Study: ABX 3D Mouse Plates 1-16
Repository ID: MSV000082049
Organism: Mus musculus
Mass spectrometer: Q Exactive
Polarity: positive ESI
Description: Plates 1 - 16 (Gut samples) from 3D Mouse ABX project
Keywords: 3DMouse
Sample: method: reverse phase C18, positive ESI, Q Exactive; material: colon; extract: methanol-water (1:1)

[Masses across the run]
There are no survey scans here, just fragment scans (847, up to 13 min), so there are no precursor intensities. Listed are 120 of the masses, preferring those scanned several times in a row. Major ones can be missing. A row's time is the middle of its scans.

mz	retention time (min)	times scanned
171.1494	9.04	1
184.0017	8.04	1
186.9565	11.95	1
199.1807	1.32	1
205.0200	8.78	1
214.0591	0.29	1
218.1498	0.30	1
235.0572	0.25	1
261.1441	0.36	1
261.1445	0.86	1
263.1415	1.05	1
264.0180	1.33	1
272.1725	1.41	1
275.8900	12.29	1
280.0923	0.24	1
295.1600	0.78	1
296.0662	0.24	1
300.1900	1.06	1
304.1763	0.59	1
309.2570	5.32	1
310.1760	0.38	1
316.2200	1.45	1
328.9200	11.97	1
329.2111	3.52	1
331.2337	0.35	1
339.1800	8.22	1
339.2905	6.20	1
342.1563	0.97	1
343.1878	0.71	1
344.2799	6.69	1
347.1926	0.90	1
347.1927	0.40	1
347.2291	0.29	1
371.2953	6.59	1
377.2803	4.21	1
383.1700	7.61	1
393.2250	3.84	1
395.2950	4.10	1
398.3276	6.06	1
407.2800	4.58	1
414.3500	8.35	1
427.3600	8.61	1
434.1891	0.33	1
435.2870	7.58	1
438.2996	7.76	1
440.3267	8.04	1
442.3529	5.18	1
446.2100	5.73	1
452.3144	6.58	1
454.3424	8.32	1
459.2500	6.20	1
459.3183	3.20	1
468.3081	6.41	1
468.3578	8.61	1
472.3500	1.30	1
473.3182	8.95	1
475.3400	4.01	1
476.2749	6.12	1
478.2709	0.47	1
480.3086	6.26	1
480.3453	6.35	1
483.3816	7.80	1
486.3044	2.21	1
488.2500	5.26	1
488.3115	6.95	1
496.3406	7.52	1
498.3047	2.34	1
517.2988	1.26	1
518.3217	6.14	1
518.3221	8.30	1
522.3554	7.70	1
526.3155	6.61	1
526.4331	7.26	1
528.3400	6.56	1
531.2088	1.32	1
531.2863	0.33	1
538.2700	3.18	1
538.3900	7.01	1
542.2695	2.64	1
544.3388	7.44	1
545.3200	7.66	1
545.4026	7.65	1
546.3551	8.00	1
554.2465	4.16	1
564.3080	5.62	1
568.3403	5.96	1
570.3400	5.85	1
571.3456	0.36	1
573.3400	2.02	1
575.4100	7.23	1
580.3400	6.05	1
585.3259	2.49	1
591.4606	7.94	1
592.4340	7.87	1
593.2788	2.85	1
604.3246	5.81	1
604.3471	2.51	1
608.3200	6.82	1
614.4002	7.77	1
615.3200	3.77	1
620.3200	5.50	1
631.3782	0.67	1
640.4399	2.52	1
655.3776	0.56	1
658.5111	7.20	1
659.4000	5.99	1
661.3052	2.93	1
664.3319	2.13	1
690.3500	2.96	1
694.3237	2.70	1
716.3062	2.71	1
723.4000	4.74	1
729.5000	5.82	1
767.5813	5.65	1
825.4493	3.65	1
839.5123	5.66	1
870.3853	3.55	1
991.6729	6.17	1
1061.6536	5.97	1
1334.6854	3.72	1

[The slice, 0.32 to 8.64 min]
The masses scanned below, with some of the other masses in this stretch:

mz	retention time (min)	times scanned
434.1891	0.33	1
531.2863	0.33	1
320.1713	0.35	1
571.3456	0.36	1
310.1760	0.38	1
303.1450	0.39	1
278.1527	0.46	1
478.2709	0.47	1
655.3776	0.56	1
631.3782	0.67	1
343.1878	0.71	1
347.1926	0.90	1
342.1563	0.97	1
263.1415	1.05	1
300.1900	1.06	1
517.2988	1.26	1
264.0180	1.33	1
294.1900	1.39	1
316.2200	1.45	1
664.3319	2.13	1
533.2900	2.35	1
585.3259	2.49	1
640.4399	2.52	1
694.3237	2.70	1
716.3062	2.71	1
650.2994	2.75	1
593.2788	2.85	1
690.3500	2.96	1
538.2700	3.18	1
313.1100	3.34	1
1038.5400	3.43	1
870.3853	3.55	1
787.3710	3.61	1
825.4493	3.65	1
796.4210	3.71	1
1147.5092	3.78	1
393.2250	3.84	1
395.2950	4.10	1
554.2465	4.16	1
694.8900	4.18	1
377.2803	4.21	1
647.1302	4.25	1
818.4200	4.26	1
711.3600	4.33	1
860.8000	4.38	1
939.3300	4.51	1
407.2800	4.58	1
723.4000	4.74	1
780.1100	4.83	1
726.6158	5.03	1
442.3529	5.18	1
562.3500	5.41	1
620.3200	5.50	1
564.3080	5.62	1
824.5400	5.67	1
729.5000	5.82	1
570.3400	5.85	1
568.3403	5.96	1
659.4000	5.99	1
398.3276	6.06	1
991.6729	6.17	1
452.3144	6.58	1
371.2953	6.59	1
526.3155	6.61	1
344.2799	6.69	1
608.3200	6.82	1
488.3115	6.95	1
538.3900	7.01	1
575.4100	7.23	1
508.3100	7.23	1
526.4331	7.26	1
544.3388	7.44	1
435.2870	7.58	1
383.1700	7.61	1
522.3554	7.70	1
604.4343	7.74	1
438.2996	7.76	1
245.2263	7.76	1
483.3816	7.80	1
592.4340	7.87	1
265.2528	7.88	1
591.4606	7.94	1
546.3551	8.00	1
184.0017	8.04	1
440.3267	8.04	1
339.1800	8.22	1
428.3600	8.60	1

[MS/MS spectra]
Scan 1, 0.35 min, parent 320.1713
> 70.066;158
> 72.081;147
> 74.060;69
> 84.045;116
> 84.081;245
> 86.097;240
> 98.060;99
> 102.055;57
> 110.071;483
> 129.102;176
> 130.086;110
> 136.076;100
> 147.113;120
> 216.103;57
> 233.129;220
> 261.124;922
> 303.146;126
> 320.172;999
[M+H]+ of C15H21N5O3; probably N=C(N)NCCCC1NC(=O)C(Cc2ccc(O)cc2)NC1=O or a near isomer. Estimated probability 0.71.
Fragment ions:
  70.066 = C4H8N+
  72.081 = C4H10N+
  74.060 = C3H8NO+
  84.045 = C4H6NO+
  84.081 = C5H10N+
  86.097 = C5H12N+
  98.060 = C5H8NO+
  102.055 = C4H8NO2+
  110.071 = C5H8N3+
  129.102 = C6H13N2O+
  130.086 = C6H12NO2+
  136.076 = C8H10NO+
  147.113 = C6H15N2O2+
  216.103 = C13H14NO2+
  233.129 = C13H17N2O2+
  261.124 = C14H17N2O3+
  303.146 = C15H19N4O3+
  320.172 = C15H22N5O3+ (precursor)

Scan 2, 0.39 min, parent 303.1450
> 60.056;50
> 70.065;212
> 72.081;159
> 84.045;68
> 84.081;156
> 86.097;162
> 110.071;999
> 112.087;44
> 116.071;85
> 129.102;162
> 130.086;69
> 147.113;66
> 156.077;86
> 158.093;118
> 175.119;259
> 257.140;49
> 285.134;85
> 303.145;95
Appears at about the same time as scan 1, and the two masses fit one molecule, C15H21N5O3, as [M+H]+ there and [M+H-NH3]+ here. The ion is then C15H19N4O3+.
Structure candidates for C15H18N4O3 [M+H]+, most likely first:
  Histidinyl-Phenylalanine, NC(Cc1cnc[nH]1)C(=O)NC(Cc1ccccc1)C(=O)O 0.17
  Phe-his, NC(Cc1ccccc1)C(=O)NC(Cc1cnc[nH]1)C(=O)O 0.06
  none of these 0.77
Fragment ions:
  70.065 = C4H8N+
  72.081 = C4H10N+
  84.045 = C4H6NO+
  84.081 = C5H10N+
  86.097 = C5H12N+
  110.071 = C5H8N3+
  112.087 = C5H10N3+
  116.071 = C5H10NO2+
  129.102 = C6H13N2O+
  130.086 = C6H12NO2+
  156.077 = C6H10N3O2+
  158.093 = C6H12N3O2+
  257.140 = C14H17N4O+
  285.134 = C15H17N4O2+
  303.145 = C15H19N4O3+ (precursor)

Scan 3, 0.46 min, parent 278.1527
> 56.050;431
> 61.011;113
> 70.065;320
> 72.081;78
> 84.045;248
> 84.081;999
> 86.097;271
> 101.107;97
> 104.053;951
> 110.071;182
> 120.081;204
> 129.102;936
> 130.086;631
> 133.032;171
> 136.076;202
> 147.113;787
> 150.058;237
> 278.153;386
Tentatively methionyllysine, CSCCC(N)C(=O)NC(CCCCN)C(=O)O or a related isomer (C11H23N3O3S, [M+H]+). Estimated probability 0.61. Likely class: Carboxylic acids and derivatives.
Fragment ions:
  56.050 = C3H6N+
  61.011 = C2H5S+
  70.065 = C4H8N+
  72.081 = C4H10N+
  84.045 = C4H6NO+
  84.081 = C5H10N+
  86.097 = C5H12N+
  101.107 = C5H13N2+
  104.053 = C4H10NS+
  110.071 = C5H8N3+
  120.081 = C8H10N+
  129.102 = C6H13N2O+
  130.086 = C6H12NO2+
  133.032 = C5H9O2S+
  136.076 = C8H10NO+
  147.113 = C6H15N2O2+
  150.058 = C5H12NO2S+
  278.153 = C11H24N3O3S+ (precursor)

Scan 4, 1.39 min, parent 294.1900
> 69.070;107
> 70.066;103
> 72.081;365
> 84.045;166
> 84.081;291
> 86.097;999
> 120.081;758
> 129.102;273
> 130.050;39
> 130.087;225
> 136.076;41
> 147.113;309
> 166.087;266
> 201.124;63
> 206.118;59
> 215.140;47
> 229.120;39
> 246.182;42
By mass alone: 147.113 C6H15N2O2+, 130.087 C6H12NO2+, 129.102 C6H13N2O+, 120.081 C8H10N+, 86.097 C5H12N+, 84.081 C5H10N+, 84.045 C4H6NO+, 72.081 C4H10N+, 70.066 C4H8N+, 69.070 C5H9+. Often a marker: 120.081 (phenylalanine immonium), 86.097 (leucine or isoleucine immonium), 84.081 (lysine or pipecolate immonium); isomers are possible. Ranked ion formulas (unconfirmed): C17H28NOS+, score 0.09; C13H28NO6+, score 0.08. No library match.

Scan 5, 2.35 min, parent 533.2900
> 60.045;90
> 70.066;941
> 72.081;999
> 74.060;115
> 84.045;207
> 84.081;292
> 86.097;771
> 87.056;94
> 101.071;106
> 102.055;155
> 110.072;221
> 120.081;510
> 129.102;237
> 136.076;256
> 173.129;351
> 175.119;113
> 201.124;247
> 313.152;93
By mass alone: 173.129 C8H17N2O2+, 136.076 C8H10NO+, 129.102 C6H13N2O+, 120.081 C8H10N+, 110.072 C5H8N3+, 102.055 C4H8NO2+, 101.071 C4H9N2O+, 87.056 C3H7N2O+, 86.097 C5H12N+, 84.081 C5H10N+, 84.045 C4H6NO+, 74.060 C3H8NO+, 72.081 C4H10N+, 70.066 C4H8N+, 60.045 C2H6NO+. Often a marker: 136.076 (tyrosine immonium), 120.081 (phenylalanine immonium), 110.072 (histidine immonium); isomers are possible. Ranked ion formulas (unconfirmed): C27H42N4O5P+, score 0.17. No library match.

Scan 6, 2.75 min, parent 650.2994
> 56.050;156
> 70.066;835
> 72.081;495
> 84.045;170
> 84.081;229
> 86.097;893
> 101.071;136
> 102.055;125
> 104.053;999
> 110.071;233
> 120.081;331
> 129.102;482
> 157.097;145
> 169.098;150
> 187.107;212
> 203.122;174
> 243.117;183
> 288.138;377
By mass alone: 169.098 C8H13N2O2+, 157.097 C7H13N2O2+, 129.102 C6H13N2O+, 120.081 C8H10N+, 110.071 C5H8N3+, 102.055 C4H8NO2+, 101.071 C4H9N2O+, 86.097 C5H12N+, 84.081 C5H10N+, 84.045 C4H6NO+, 72.081 C4H10N+, 70.066 C4H8N+, 56.050 C3H6N+. Often a marker: 120.081 (phenylalanine immonium), 110.071 (histidine immonium), 86.097 (leucine or isoleucine immonium); isomers are possible. No formula scored well. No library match.

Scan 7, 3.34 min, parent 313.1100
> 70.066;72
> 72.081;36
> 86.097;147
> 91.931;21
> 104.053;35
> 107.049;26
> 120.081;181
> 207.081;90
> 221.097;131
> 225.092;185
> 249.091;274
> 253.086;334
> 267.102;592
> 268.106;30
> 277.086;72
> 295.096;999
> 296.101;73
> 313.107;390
By mass alone: 120.081 C8H10N+, 86.097 C5H12N+, 70.066 C4H8N+. Often a marker: 120.081 (phenylalanine immonium); isomers are possible. No formula scored well. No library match.

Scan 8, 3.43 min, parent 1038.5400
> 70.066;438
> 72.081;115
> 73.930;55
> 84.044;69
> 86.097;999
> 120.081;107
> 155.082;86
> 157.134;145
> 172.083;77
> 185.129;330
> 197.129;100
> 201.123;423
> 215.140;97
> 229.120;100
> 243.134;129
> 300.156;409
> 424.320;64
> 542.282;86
Ion C48H80N9O12S2+, likely [2M+NH4]+ of C24H38N4O6S; structure open. This ion alone may not settle the call. Estimated probability 0.75.
Fragment ions:
  70.066 = C4H8N+
  72.081 = C4H10N+
  84.044 = C4H6NO+
  86.097 = C5H12N+
  120.081 = C8H10N+
  155.082 = C7H11N2O2+
  157.134 = C8H17N2O+
  172.083 = C5H10N5O2+
  185.129 = C9H17N2O2+
  201.123 = C9H17N2O3+
  215.140 = C10H19N2O3+
  229.120 = C11H13N6+
  243.134 = C11H19N2O4+

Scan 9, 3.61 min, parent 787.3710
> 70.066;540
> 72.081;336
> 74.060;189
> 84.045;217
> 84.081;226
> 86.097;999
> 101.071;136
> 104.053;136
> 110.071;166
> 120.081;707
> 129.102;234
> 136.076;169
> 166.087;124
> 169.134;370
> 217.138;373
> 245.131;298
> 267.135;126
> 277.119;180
Ion formula probably C38H55N6O10S+. Estimated probability 0.65.
Fragment ions:
  70.066 = C4H8N+
  72.081 = C4H10N+
  74.060 = C3H8NO+
  84.045 = C4H6NO+
  84.081 = C5H10N+
  86.097 = C5H12N+
  101.071 = C4H9N2O+
  104.053 = C4H10NS+
  110.071 = C5H8N3+
  120.081 = C8H10N+
  129.102 = C6H13N2O+
  136.076 = C8H10NO+
  166.087 = C9H12NO2+
  169.134 = C9H17N2O+
  217.138 = C10H21N2OS+
  277.119 = C14H17N2O4+

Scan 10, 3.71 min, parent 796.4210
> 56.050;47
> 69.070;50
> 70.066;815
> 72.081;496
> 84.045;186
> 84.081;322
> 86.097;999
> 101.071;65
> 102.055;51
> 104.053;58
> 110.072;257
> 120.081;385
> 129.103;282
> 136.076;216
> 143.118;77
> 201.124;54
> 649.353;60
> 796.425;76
Ion C38H59N7NaO10+, likely [M+Na]+ of C38H59N7O10; structure open. This ion alone may not settle the call. Estimated probability 0.77.
Fragment ions:
  56.050 = C3H6N+
  69.070 = C5H9+
  70.066 = C4H8N+
  72.081 = C4H10N+
  84.045 = C4H6NO+
  84.081 = C5H10N+
  86.097 = C5H12N+
  101.071 = C4H9N2O+
  102.055 = C4H8NO2+
  110.072 = C5H8N3+
  120.081 = C8H10N+
  129.103 = C6H13N2O+
  136.076 = C8H10NO+
  143.118 = C7H15N2O+
  201.124 = C9H17N2O3+
  649.353 = C29H50N6NaO9+
  796.425 = C38H59N7NaO10+ (precursor)

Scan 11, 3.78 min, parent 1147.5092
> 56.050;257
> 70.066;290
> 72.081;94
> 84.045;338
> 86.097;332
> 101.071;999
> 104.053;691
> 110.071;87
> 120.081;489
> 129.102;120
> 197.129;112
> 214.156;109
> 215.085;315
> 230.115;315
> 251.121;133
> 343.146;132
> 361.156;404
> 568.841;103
By mass alone: 129.102 C6H13N2O+, 120.081 C8H10N+, 110.071 C5H8N3+, 101.071 C4H9N2O+, 86.097 C5H12N+, 84.045 C4H6NO+, 72.081 C4H10N+, 70.066 C4H8N+, 56.050 C3H6N+. Often a marker: 120.081 (phenylalanine immonium), 86.097 (leucine or isoleucine immonium), 84.045 (glutamate or glutamine fragment); isomers are possible. No formula scored well. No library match.

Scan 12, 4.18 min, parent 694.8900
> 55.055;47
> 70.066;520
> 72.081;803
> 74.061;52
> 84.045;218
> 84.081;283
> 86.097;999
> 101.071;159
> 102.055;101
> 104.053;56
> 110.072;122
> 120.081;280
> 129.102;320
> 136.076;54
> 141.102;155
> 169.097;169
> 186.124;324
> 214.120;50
By mass alone: 141.102 C7H13N2O+, 136.076 C8H10NO+, 129.102 C6H13N2O+, 120.081 C8H10N+, 110.072 C5H8N3+, 102.055 C4H8NO2+, 101.071 C4H9N2O+, 86.097 C5H12N+, 84.081 C5H10N+, 84.045 C4H6NO+, 74.061 C3H8NO+, 72.081 C4H10N+, 70.066 C4H8N+. Often a marker: 120.081 (phenylalanine immonium), 86.097 (leucine or isoleucine immonium), 84.081 (lysine or pipecolate immonium); isomers are possible. No formula scored well. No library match.

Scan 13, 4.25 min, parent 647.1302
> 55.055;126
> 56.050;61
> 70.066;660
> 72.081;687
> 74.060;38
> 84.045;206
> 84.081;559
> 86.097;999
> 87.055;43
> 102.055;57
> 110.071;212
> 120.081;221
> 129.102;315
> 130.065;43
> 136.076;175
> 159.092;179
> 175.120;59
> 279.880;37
By mass alone: 159.092 C10H11N2+, 136.076 C8H10NO+, 129.102 C6H13N2O+, 120.081 C8H10N+, 110.071 C5H8N3+, 102.055 C4H8NO2+, 86.097 C5H12N+, 84.081 C5H10N+, 84.045 C4H6NO+, 72.081 C4H10N+, 70.066 C4H8N+, 56.050 C3H6N+, 55.055 C4H7+. Often a marker: 159.092 (tryptophan immonium), 136.076 (tyrosine immonium), 120.081 (phenylalanine immonium); isomers are possible. No formula scored well. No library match.

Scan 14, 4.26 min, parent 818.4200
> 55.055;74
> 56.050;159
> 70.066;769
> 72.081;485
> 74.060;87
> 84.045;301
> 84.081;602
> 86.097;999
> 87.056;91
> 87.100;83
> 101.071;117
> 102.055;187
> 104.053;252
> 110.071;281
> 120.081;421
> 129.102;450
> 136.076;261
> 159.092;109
By mass alone: 159.092 C10H11N2+, 136.076 C8H10NO+, 129.102 C6H13N2O+, 120.081 C8H10N+, 110.071 C5H8N3+, 102.055 C4H8NO2+, 101.071 C4H9N2O+, 87.056 C3H7N2O+, 86.097 C5H12N+, 84.081 C5H10N+, 84.045 C4H6NO+, 74.060 C3H8NO+, 72.081 C4H10N+, 70.066 C4H8N+, 56.050 C3H6N+, 55.055 C4H7+. Often a marker: 136.076 (tyrosine immonium), 120.081 (phenylalanine immonium), 110.071 (histidine immonium); isomers are possible. No formula scored well. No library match.

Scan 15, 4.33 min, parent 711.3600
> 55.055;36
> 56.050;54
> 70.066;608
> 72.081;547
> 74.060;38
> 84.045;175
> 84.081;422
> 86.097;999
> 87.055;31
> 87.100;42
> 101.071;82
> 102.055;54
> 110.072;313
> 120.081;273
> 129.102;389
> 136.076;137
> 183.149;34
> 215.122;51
By mass alone: 136.076 C8H10NO+, 129.102 C6H13N2O+, 120.081 C8H10N+, 110.072 C5H8N3+, 102.055 C4H8NO2+, 101.071 C4H9N2O+, 86.097 C5H12N+, 84.081 C5H10N+, 84.045 C4H6NO+, 72.081 C4H10N+, 70.066 C4H8N+, 56.050 C3H6N+. Often a marker: 120.081 (phenylalanine immonium), 110.072 (histidine immonium), 86.097 (leucine or isoleucine immonium); isomers are possible. No formula scored well. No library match.

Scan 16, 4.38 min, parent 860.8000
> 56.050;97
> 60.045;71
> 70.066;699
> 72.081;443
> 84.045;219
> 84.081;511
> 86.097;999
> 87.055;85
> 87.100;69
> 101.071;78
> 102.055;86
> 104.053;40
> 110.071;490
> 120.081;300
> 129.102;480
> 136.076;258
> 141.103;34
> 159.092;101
By mass alone: 159.092 C10H11N2+, 136.076 C8H10NO+, 129.102 C6H13N2O+, 120.081 C8H10N+, 110.071 C5H8N3+, 102.055 C4H8NO2+, 101.071 C4H9N2O+, 87.055 C3H7N2O+, 86.097 C5H12N+, 84.081 C5H10N+, 84.045 C4H6NO+, 72.081 C4H10N+, 70.066 C4H8N+, 60.045 C2H6NO+, 56.050 C3H6N+. Often a marker: 136.076 (tyrosine immonium), 120.081 (phenylalanine immonium), 110.071 (histidine immonium); isomers are possible. No formula scored well. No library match.

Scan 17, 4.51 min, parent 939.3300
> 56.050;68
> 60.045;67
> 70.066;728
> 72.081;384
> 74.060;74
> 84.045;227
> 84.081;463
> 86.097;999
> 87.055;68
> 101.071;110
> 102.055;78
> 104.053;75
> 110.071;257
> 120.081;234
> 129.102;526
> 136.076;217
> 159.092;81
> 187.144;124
By mass alone: 159.092 C10H11N2+, 136.076 C8H10NO+, 129.102 C6H13N2O+, 120.081 C8H10N+, 110.071 C5H8N3+, 102.055 C4H8NO2+, 101.071 C4H9N2O+, 87.055 C3H7N2O+, 86.097 C5H12N+, 84.081 C5H10N+, 84.045 C4H6NO+, 74.060 C3H8NO+, 72.081 C4H10N+, 70.066 C4H8N+, 60.045 C2H6NO+, 56.050 C3H6N+. Often a marker: 136.076 (tyrosine immonium), 120.081 (phenylalanine immonium), 110.071 (histidine immonium); isomers are possible. No formula scored well. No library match.

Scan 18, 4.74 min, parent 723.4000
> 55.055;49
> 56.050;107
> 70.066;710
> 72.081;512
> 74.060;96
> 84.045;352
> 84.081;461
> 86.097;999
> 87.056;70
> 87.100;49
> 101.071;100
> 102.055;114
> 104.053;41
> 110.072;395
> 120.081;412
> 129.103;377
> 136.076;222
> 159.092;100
By mass alone: 159.092 C10H11N2+, 136.076 C8H10NO+, 129.103 C6H13N2O+, 120.081 C8H10N+, 110.072 C5H8N3+, 102.055 C4H8NO2+, 101.071 C4H9N2O+, 87.056 C3H7N2O+, 86.097 C5H12N+, 84.081 C5H10N+, 84.045 C4H6NO+, 74.060 C3H8NO+, 72.081 C4H10N+, 70.066 C4H8N+, 56.050 C3H6N+. Often a marker: 136.076 (tyrosine immonium), 120.081 (phenylalanine immonium), 110.072 (histidine immonium); isomers are possible. No formula scored well. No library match.

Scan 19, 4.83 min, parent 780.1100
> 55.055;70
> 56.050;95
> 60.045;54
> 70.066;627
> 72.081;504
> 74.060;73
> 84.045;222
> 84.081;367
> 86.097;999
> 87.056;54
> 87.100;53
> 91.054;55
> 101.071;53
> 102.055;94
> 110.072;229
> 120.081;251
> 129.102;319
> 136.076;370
By mass alone: 136.076 C8H10NO+, 129.102 C6H13N2O+, 120.081 C8H10N+, 110.072 C5H8N3+, 102.055 C4H8NO2+, 101.071 C4H9N2O+, 91.054 C7H7+, 87.056 C3H7N2O+, 86.097 C5H12N+, 84.081 C5H10N+, 84.045 C4H6NO+, 74.060 C3H8NO+, 72.081 C4H10N+, 70.066 C4H8N+, 60.045 C2H6NO+, 56.050 C3H6N+, 55.055 C4H7+. Often a marker: 136.076 (tyrosine immonium), 120.081 (phenylalanine immonium), 110.072 (histidine immonium); isomers are possible. No formula scored well. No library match.

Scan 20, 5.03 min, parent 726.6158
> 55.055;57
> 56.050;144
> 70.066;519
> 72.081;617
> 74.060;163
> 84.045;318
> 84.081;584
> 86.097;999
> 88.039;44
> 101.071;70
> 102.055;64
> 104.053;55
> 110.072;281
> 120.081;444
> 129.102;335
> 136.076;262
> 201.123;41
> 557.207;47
By mass alone: 136.076 C8H10NO+, 129.102 C6H13N2O+, 120.081 C8H10N+, 110.072 C5H8N3+, 102.055 C4H8NO2+, 101.071 C4H9N2O+, 86.097 C5H12N+, 84.081 C5H10N+, 84.045 C4H6NO+, 74.060 C3H8NO+, 72.081 C4H10N+, 70.066 C4H8N+, 56.050 C3H6N+, 55.055 C4H7+. Often a marker: 136.076 (tyrosine immonium), 120.081 (phenylalanine immonium), 110.072 (histidine immonium); isomers are possible. No formula scored well. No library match.

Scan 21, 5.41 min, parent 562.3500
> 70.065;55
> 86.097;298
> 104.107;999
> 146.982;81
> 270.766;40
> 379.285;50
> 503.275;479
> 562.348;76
Tentatively the lipid LPC 18:0;O (C26H54NO8P, [M+Na]+). Estimated probability 0.89.
Fragment ions:
  70.065 = C4H8N+
  86.097 = C5H12N+
  104.107 = C5H14NO+
  146.982 = C2H5NaO4P+
  379.285 = C23H39O4+
  503.275 = C23H45NaO8P+
  562.348 = C26H54NNaO8P+ (precursor)

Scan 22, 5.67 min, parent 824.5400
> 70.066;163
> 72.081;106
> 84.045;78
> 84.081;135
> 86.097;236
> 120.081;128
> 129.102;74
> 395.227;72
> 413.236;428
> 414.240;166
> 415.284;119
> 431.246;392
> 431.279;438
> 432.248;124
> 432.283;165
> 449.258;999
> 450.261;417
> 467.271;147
By mass alone: 129.102 C6H13N2O+, 120.081 C8H10N+, 86.097 C5H12N+, 84.081 C5H10N+, 84.045 C4H6NO+, 72.081 C4H10N+, 70.066 C4H8N+. Often a marker: 86.097 (leucine or isoleucine immonium), 70.066 (proline immonium); isomers are possible. No formula scored well. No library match.

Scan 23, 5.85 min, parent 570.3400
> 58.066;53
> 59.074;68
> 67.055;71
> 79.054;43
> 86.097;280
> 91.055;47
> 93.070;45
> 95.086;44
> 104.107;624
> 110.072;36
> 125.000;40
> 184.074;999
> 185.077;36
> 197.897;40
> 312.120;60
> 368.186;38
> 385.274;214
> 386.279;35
By mass alone: 104.107 C5H14NO+, 86.097 C5H12N+, 67.055 C5H7+, 58.066 C3H8N+. Often a marker: 104.107 (choline); isomers are possible. No formula scored well. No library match.

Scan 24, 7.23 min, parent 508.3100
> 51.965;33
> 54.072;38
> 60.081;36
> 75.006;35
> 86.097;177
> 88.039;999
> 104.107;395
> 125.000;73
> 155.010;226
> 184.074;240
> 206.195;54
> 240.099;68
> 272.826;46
By mass alone: 104.107 C5H14NO+, 88.039 C3H6NO2+, 86.097 C5H12N+. Often a marker: 104.107 (choline); isomers are possible. Ranked ion formulas (unconfirmed): C22H47NNaO10+, score 0.32. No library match.

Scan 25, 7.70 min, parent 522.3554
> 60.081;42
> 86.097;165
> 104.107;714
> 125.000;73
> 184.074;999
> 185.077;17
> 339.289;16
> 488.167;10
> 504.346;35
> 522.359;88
Fragments are those of a lysophosphatidylcholine. Mass fits LPC 18:1, C26H52NO7P, as [M+H]+.
Fragment ions:
  60.081 = C3H10N+
  86.097 = C5H12N+
  104.107 = C5H14NO+
  125.000 = C2H6O4P+
  184.074 = C5H15NO4P+
  522.359 = C26H53NO7P+ (precursor)

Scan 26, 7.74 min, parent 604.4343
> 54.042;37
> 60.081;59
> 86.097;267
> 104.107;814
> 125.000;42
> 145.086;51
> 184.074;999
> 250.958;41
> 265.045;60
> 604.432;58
LPC 24:2, C32H62NO7P, [M+H]+; lysophosphatidylcholine by its class-specific fragments. Double-bond position and branching are not determined.
Fragment ions:
  60.081 = C3H10N+
  86.097 = C5H12N+
  104.107 = C5H14NO+
  125.000 = C2H6O4P+
  145.086 = C7H13O3+
  184.074 = C5H15NO4P+
  604.432 = C32H63NO7P+ (precursor)

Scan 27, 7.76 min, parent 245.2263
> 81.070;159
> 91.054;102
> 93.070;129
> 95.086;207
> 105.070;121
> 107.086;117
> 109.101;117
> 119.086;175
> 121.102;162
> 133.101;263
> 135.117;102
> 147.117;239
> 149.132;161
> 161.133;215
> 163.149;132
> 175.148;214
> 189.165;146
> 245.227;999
Composition C18H29+; not identified further. Estimated probability 1.00.
Fragment ions:
  81.070 = C6H9+
  91.054 = C7H7+
  93.070 = C7H9+
  95.086 = C7H11+
  105.070 = C8H9+
  107.086 = C8H11+
  109.101 = C8H13+
  119.086 = C9H11+
  121.102 = C9H13+
  133.101 = C10H13+
  135.117 = C10H15+
  147.117 = C11H15+
  149.132 = C11H17+
  161.133 = C12H17+
  163.149 = C12H19+
  175.148 = C13H19+
  189.165 = C14H21+
  245.227 = C18H29+ (precursor)

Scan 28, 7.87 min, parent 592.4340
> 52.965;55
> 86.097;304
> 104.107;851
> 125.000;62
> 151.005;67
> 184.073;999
Level 3: LPC 23:1 | C31H62NO7P | [M+H]+. Double-bond position and branching are not determined.
Fragment ions:
  86.097 = C5H12N+
  104.107 = C5H14NO+
  125.000 = C2H6O4P+
  184.073 = C5H15NO4P+

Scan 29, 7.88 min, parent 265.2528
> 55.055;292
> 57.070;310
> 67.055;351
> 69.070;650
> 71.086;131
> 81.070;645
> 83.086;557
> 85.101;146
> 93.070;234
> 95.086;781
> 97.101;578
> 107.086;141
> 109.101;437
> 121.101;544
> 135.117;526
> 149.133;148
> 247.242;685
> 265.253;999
FA 18:1, C18H34O2, [M+H-H2O]+ (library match). (fatty acid).
Fragment ions:
  55.055 = C4H7+
  57.070 = C4H9+
  67.055 = C5H7+
  69.070 = C5H9+
  71.086 = C5H11+
  81.070 = C6H9+
  83.086 = C6H11+
  85.101 = C6H13+
  93.070 = C7H9+
  95.086 = C7H11+
  97.101 = C7H13+
  107.086 = C8H11+
  109.101 = C8H13+
  121.101 = C9H13+
  135.117 = C10H15+
  149.133 = C11H17+
  247.242 = C18H31+
  265.253 = C18H33O+ (precursor)

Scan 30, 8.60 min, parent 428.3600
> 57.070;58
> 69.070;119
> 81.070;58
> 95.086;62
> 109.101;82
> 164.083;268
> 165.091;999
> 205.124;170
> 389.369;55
By mass alone: 109.101 C8H13+, 95.086 C7H11+, 81.070 C6H9+, 69.070 C5H9+, 57.070 C4H9+. No formula scored well. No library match.

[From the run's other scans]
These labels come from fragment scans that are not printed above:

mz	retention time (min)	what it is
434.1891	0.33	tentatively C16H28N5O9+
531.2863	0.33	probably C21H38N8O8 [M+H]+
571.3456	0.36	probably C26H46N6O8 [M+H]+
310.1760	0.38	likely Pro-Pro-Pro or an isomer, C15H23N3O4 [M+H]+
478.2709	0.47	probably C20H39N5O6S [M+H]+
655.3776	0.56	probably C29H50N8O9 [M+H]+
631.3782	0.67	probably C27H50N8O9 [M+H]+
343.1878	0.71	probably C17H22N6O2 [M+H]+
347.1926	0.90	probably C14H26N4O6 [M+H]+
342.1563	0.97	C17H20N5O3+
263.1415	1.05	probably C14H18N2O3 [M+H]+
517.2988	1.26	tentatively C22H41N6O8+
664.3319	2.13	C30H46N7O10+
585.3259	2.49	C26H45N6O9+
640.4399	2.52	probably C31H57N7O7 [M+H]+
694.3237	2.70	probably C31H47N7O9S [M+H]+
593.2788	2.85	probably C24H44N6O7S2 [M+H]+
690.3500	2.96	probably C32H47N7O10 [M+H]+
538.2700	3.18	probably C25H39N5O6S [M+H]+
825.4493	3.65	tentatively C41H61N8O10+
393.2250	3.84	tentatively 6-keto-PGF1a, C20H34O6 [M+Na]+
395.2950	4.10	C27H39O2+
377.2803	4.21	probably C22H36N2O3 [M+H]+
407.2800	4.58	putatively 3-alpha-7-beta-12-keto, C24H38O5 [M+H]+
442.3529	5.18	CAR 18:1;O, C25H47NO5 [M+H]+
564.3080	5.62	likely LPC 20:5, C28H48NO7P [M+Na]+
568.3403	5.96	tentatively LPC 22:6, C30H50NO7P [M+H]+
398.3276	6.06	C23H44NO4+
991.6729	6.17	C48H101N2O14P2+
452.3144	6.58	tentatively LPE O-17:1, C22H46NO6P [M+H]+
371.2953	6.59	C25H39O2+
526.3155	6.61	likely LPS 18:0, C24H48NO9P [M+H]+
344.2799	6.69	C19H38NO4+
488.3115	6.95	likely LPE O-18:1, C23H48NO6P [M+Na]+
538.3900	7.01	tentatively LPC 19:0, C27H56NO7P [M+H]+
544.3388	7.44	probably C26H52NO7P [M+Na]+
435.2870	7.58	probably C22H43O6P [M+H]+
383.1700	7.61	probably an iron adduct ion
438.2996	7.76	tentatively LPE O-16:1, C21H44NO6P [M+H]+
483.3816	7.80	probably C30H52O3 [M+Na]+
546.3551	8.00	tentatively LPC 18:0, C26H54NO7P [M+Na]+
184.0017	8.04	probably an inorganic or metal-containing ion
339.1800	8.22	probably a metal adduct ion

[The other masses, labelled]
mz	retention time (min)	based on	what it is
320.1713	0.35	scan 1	likely N=C(N)NCCCC1NC(=O)C(Cc2ccc(O)cc2)NC1=O or an isomer, C15H21N5O3 [M+H]+
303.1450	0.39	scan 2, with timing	probably [M+H-NH3]+ of the molecule that gives 320.1713 (likely N=C(N)NCCCC1NC(=O)C(Cc2ccc(O)cc2)NC1=O or an isomer)
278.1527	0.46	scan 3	tentatively methionyllysine or an isomer, C11H23N3O3S [M+H]+
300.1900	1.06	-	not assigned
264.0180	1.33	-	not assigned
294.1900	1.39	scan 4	not assigned
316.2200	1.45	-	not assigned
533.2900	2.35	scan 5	not assigned
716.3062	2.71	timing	probably [M+Na]+ of the molecule that gives 694.3237 (C31H47N7O9S)
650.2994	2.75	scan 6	not assigned
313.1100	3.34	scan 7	not assigned
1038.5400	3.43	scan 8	probably C24H38N4O6S [2M+NH4]+
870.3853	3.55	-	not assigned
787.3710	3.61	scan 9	tentatively C38H55N6O10S+
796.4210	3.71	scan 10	probably C38H59N7O10 [M+Na]+
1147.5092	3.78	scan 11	not assigned
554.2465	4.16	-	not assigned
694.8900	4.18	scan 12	not assigned
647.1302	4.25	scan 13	not assigned
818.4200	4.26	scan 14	not assigned
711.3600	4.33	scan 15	not assigned
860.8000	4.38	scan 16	not assigned
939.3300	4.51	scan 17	not assigned
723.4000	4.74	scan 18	not assigned
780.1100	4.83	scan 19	not assigned
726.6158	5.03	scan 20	not assigned
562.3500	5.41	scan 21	tentatively LPC 18:0;O, C26H54NO8P [M+Na]+
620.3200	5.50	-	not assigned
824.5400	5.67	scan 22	not assigned
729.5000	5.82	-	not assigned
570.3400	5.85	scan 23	not assigned
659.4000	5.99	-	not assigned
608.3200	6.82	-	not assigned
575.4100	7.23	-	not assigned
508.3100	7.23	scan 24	not assigned
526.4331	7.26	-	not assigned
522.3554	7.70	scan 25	LPC 18:1, C26H52NO7P [M+H]+
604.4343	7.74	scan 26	LPC 24:2, C32H62NO7P [M+H]+
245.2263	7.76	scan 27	C18H29+
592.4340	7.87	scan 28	LPC 23:1, C31H62NO7P [M+H]+
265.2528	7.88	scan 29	putatively FA 18:1, C18H34O2 [M+H-H2O]+
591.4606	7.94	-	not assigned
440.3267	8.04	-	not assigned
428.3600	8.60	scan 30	not assigned

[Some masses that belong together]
- At 0.35 min, 2 masses probably come from one molecule, likely N=C(N)NCCCC1NC(=O)C(Cc2ccc(O)cc2)NC1=O or an isomer (C15H21N5O3): 320.1713 [M+H]+ and 303.1450 [M+H-NH3]+.
- At 2.70 min, 2 masses probably come from one molecule, C31H47N7O9S: 694.3237 [M+H]+ and 716.3062 [M+Na]+.